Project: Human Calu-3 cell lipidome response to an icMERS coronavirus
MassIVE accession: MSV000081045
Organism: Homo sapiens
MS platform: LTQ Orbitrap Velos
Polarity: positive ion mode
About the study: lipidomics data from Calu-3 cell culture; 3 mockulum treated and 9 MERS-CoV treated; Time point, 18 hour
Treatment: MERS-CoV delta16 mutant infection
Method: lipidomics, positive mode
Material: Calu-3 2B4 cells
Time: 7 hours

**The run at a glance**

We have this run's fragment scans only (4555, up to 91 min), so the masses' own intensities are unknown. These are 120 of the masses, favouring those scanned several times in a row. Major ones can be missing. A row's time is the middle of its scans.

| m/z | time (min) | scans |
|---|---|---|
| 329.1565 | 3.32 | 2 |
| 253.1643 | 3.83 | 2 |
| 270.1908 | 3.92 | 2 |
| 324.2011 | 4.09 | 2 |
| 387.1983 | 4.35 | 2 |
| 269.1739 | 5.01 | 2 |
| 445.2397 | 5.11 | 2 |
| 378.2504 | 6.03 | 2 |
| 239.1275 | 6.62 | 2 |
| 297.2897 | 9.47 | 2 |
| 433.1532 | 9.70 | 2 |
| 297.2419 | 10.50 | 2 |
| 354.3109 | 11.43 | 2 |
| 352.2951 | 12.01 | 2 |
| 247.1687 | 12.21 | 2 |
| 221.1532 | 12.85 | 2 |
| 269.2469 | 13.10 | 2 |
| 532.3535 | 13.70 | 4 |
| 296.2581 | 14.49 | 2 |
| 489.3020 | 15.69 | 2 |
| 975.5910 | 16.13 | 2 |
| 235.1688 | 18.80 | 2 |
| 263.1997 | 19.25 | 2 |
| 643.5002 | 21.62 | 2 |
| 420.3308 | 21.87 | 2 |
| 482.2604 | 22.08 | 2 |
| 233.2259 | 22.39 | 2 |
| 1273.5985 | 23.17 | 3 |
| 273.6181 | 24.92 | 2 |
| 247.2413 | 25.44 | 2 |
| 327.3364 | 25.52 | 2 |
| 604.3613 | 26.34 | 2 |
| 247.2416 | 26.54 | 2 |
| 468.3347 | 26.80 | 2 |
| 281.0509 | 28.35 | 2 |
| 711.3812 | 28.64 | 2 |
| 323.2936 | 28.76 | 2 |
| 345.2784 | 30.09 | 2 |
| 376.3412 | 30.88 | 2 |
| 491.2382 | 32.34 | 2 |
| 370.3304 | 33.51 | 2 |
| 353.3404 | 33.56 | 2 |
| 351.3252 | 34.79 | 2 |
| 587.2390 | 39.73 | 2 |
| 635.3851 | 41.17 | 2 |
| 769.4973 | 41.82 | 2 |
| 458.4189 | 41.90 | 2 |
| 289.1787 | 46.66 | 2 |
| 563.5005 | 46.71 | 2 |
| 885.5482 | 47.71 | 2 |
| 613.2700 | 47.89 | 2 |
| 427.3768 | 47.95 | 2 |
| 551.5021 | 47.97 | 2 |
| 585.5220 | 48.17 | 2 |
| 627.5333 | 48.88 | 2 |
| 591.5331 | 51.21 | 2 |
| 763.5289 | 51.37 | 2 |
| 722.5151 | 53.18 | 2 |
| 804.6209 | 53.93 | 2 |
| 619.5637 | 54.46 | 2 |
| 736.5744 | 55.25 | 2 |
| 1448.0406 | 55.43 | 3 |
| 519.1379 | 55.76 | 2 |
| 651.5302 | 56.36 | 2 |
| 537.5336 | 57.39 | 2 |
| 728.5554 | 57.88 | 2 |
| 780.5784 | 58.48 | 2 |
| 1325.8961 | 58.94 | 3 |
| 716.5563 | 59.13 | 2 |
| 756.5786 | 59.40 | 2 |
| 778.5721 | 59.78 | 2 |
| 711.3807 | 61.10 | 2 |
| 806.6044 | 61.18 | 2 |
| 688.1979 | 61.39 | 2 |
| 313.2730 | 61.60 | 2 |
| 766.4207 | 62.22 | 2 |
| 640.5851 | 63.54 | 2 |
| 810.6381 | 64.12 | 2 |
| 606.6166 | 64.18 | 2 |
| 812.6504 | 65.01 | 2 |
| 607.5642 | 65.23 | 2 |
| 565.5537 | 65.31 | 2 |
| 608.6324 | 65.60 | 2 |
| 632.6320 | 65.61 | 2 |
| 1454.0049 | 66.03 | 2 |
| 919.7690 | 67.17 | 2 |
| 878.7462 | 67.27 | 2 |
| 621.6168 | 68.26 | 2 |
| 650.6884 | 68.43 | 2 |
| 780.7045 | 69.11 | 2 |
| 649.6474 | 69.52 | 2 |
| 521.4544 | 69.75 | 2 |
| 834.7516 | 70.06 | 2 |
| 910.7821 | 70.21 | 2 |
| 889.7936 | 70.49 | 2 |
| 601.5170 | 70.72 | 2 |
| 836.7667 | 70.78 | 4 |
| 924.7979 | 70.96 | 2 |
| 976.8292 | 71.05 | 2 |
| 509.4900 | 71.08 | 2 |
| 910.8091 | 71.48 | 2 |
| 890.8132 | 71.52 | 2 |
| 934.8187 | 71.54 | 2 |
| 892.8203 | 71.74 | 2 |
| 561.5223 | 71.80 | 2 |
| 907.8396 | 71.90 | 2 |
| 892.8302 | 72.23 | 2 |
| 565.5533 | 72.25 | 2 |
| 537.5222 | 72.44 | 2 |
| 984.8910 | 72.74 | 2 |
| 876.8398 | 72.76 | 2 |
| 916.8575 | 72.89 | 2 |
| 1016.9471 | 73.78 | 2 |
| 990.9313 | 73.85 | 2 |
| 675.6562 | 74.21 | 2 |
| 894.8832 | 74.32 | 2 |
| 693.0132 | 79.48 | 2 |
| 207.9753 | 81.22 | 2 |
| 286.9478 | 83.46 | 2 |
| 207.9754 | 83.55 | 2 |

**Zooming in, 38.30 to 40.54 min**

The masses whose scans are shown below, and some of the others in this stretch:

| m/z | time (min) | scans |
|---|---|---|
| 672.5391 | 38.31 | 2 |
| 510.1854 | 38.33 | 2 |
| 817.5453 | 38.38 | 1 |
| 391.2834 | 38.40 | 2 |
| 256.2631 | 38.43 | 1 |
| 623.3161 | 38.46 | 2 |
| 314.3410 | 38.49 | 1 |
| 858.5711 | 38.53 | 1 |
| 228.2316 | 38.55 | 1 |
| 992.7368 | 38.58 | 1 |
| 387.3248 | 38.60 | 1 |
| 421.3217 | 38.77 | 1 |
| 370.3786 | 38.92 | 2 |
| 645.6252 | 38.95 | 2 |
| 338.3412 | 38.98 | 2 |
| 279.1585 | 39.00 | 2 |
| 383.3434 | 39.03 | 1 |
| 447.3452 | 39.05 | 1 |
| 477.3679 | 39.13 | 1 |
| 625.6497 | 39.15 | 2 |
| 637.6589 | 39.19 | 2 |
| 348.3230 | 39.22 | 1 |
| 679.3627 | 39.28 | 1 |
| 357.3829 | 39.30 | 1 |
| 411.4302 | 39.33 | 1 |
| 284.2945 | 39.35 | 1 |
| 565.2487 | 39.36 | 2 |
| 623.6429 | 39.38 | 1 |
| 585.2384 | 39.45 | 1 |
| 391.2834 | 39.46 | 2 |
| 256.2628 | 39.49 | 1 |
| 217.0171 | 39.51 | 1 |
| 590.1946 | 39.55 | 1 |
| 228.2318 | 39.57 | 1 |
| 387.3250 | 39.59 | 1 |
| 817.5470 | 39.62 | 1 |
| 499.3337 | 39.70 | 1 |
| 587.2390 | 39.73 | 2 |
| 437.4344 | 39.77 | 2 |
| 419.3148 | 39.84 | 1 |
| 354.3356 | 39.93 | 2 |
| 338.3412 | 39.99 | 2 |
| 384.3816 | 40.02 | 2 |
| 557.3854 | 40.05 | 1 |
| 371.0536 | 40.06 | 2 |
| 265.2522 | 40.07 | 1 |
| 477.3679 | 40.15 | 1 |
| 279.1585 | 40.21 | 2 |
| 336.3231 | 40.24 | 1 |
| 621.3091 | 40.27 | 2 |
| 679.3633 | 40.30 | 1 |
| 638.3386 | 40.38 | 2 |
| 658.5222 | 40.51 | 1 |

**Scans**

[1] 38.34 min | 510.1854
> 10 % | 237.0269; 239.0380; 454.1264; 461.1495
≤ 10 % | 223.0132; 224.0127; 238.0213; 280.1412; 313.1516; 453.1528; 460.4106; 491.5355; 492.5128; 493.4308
Mass differences fit C4H8 to 454.1264. Tentative formulas, best first: C26H28N3O8+ 0.22. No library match.

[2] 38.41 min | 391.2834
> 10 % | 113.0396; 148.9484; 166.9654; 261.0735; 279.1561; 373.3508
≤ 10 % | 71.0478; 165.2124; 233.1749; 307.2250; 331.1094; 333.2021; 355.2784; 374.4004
Ion C24H39O4+, likely [M+H]+ of C24H38O4; structure open. Much of the strong signal is not assigned to this ion.

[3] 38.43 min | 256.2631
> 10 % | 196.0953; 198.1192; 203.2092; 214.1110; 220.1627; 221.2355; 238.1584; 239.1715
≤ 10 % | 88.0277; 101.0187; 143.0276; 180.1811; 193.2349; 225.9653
Tentative composition C16H34NO+. Much of the strong signal is not assigned to this ion.

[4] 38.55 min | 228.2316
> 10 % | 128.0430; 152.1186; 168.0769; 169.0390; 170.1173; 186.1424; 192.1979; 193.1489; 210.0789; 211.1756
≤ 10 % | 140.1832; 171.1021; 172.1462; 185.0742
Tentative composition C14H30NO+. Much of the strong signal is not assigned to this ion.

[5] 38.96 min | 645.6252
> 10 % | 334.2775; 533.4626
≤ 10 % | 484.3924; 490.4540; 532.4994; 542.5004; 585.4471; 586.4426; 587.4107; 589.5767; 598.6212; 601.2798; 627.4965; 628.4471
Tentative composition C40H82N2NaO2+. Another ion of the same compound would help confirm this. Much of the strong signal is not assigned to this ion.

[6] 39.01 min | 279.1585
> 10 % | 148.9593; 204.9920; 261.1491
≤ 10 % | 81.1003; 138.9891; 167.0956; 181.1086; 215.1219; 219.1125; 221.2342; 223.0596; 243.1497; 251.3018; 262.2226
Tentative composition C16H23O4+. Much of the strong signal is not assigned to this ion.

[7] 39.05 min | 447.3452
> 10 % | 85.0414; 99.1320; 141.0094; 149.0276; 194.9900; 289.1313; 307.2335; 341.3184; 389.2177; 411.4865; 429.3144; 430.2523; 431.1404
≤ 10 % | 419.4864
Tentative composition C28H47O4+. Much of the strong signal is not assigned to this ion.

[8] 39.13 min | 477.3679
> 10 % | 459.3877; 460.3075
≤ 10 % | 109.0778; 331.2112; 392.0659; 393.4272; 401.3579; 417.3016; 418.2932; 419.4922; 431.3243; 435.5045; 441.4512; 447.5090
Tentative composition C28H49N2O4+. This scan alone may not settle the call.

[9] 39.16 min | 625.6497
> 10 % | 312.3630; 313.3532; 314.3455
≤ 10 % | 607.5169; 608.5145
Tentative composition C40H83N2O2+. The selected precursor is its M+2 isotope peak.

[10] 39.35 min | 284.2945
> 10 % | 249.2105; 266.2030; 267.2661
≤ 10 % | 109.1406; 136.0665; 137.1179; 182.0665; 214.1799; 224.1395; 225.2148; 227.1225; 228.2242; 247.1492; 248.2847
Tentative composition C18H38NO+.

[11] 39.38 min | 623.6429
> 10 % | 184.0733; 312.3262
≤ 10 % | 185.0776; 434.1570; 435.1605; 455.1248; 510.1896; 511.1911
Possibly a dimer of the ion at 312.3262. Tentative formulas, best first: C40H83N2O2+ 0.27. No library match.

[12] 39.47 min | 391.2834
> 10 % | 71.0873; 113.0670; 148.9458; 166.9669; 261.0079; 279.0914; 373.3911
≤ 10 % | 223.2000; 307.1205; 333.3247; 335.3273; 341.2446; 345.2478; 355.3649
Tentative composition C24H39O4+. Much of the strong signal is not assigned to this ion.

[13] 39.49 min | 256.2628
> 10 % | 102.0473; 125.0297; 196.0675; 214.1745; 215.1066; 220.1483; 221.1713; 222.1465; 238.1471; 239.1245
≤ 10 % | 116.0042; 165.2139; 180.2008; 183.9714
Tentative composition C16H34NO+. Much of the strong signal is not assigned to this ion.

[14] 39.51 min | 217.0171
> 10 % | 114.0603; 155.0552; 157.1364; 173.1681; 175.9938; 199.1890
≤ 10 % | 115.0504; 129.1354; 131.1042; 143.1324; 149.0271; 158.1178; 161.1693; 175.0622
No formula scored well. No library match.

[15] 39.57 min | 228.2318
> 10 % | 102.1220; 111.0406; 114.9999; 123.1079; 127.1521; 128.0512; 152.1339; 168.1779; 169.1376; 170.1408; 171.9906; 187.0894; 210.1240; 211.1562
Tentative composition C14H30NO+. Much of the strong signal is not assigned to this ion.

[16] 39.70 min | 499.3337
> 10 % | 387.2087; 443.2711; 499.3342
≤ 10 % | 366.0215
Tentative composition C31H48O3P+.
Peak formulas, by exact mass:
499.3342 precursor
443.2711 C27H40O3P+
387.2087 C23H32O3P+

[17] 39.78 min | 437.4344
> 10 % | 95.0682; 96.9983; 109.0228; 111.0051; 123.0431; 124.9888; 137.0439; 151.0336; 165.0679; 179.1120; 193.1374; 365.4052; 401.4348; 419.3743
The ion is C29H57O2+. This scan alone may not settle the call. Much of the strong signal is not assigned to this ion.

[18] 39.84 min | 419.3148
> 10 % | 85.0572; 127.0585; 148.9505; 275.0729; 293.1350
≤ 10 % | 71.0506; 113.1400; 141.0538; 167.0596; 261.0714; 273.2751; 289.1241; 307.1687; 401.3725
Tentative composition C26H43O4+. This scan alone may not settle the call. Much of the strong signal is not assigned to this ion.

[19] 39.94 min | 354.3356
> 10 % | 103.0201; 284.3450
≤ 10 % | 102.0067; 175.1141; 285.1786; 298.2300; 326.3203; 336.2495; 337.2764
Tentative composition C22H44NO2+.

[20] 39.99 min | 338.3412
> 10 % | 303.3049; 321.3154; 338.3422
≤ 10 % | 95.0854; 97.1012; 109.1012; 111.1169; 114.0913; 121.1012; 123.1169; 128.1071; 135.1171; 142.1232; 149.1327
Ion C22H44NO+, likely [M+H]+ of C22H43NO; structure open.
Peak formulas, by exact mass:
338.3422 precursor
321.3154 C22H41O+
303.3049 C22H39+
149.1327 C11H17+
142.1232 C8H16NO+
135.1171 C10H15+
128.1071 C7H14NO+
123.1169 C9H15+
121.1012 C9H13+
114.0913 C6H12NO+
111.1169 C8H15+
109.1012 C8H13+
97.1012 C7H13+
95.0854 C7H11+

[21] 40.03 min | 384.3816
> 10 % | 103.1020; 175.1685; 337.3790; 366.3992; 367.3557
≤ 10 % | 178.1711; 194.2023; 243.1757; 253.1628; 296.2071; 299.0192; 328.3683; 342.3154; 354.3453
The ion is C24H50NO2+. This scan alone may not settle the call. Much of the strong signal is not assigned to this ion.

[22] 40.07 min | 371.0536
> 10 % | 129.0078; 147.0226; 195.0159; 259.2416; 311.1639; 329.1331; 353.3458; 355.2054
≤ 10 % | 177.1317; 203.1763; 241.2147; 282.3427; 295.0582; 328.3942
Likely metal adduct ion. This scan alone may not settle the call.

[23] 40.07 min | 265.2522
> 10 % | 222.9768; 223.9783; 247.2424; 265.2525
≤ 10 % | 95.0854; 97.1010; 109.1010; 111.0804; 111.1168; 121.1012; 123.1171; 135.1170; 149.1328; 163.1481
The ion is C18H33O+.
Peak formulas, by exact mass:
265.2525 precursor
247.2424 C18H31+
163.1481 C12H19+
149.1328 C11H17+
135.1170 C10H15+
123.1171 C9H15+
121.1012 C9H13+
111.1168 C8H15+
111.0804 C7H11O+
109.1010 C8H13+
97.1010 C7H13+
95.0854 C7H11+

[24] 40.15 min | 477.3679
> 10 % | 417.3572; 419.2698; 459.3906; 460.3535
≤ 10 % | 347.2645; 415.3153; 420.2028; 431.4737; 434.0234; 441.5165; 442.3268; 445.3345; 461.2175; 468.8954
Tentative composition C28H49N2O4+. This scan alone may not settle the call.

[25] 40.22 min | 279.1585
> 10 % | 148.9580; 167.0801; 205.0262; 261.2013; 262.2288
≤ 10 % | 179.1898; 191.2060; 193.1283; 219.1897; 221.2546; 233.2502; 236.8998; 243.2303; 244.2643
Tentative composition C16H23O4+. This scan alone may not settle the call. Much of the strong signal is not assigned to this ion.

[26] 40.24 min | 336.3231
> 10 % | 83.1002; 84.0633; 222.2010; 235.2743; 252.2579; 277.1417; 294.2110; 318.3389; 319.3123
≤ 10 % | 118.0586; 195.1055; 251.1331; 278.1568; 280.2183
Tentative composition C20H43NNaO+. Another ion of the same compound would help confirm this.

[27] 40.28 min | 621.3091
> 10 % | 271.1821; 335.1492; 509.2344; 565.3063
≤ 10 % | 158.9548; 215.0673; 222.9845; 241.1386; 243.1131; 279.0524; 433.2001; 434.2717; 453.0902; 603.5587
The ion is C33H51O7P2+. This scan alone may not settle the call.

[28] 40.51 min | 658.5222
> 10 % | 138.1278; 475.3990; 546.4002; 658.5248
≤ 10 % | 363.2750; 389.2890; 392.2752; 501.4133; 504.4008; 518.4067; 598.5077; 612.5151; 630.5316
Formula C37H71NO8 ([M+H]+), rings plus double bonds: 3. No structure assigned.
Peak formulas, by exact mass:
658.5248 precursor
630.5316 C36H72NO7+
546.4002 C29H56NO8+
518.4067 C28H56NO7+
475.3990 C27H55O6+
363.2750 C19H39O6+
138.1278 C9H16N+

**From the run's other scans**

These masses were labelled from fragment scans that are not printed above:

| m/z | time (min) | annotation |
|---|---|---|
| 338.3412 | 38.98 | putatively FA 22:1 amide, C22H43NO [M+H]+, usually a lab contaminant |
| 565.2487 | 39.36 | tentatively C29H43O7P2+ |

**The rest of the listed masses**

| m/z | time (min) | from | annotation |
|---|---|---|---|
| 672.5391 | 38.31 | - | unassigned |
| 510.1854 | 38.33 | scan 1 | unassigned |
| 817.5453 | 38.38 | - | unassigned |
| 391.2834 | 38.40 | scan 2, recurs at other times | probably C24H38O4 [M+H]+ (the spectrum may be mixed) (perhaps background, or a peak's tail) |
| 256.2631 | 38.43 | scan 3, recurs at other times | tentatively C16H34NO+ (the spectrum may be mixed) (perhaps background, or a peak's tail) |
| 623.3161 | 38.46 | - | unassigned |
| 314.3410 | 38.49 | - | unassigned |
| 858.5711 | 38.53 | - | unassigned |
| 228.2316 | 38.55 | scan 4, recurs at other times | tentatively C14H30NO+ (the spectrum may be mixed) (perhaps background, or a peak's tail) |
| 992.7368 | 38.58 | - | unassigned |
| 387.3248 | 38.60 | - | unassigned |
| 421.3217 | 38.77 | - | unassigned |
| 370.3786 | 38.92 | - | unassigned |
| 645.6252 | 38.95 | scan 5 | tentatively C40H82N2NaO2+ (the spectrum may be mixed) |
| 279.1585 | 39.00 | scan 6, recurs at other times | tentatively C16H23O4+ (the spectrum may be mixed) (perhaps background, or a peak's tail) |
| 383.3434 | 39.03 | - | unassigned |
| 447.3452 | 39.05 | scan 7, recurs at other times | tentatively C28H47O4+ (the spectrum may be mixed) (perhaps background, or a peak's tail) |
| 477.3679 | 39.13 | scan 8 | tentatively C28H49N2O4+ |
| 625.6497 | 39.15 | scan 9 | perhaps an isotope peak of C40H83N2O2+ |
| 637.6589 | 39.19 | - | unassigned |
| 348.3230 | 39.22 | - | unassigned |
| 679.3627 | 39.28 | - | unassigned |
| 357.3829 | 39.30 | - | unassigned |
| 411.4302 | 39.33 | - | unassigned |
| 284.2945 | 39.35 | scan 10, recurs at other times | tentatively C18H38NO+ (perhaps background, or a peak's tail) |
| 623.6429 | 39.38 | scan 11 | unassigned |
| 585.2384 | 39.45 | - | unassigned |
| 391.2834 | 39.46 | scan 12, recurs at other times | tentatively C24H39O4+ (the spectrum may be mixed) (perhaps background, or a peak's tail) |
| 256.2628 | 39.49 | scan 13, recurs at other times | tentatively C16H34NO+ (the spectrum may be mixed) (perhaps background, or a peak's tail) |
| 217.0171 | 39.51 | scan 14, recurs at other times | unassigned (perhaps background, or a peak's tail) |
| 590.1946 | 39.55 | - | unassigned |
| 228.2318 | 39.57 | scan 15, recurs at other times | tentatively C14H30NO+ (the spectrum may be mixed) (perhaps background, or a peak's tail) |
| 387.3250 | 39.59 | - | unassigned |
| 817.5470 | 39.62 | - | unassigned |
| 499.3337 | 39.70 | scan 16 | tentatively C31H48O3P+ |
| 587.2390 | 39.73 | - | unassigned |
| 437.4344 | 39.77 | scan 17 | probably C29H57O2+ (the spectrum may be mixed) |
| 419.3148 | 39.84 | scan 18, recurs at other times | tentatively C26H43O4+ (the spectrum may be mixed) (perhaps background, or a peak's tail) |
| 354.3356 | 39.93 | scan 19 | tentatively C22H44NO2+ |
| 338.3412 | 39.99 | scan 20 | probably C22H43NO [M+H]+ |
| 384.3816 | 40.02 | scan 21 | probably C24H50NO2+ (the spectrum may be mixed) |
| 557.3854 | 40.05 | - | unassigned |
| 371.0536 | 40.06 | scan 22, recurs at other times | probably a metal adduct ion (perhaps background, or a peak's tail) |
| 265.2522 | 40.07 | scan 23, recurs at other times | C18H33O+ (perhaps background, or a peak's tail) |
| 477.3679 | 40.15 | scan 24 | tentatively C28H49N2O4+ |
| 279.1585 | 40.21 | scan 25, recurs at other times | tentatively C16H23O4+ (the spectrum may be mixed) (perhaps background, or a peak's tail) |
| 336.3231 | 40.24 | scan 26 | tentatively C20H43NNaO+ |
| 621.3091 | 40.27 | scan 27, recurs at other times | probably C33H51O7P2+ (perhaps background, or a peak's tail) |
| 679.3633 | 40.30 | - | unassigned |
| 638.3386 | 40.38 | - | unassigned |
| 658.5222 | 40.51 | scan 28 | probably C37H71NO8 [M+H]+ |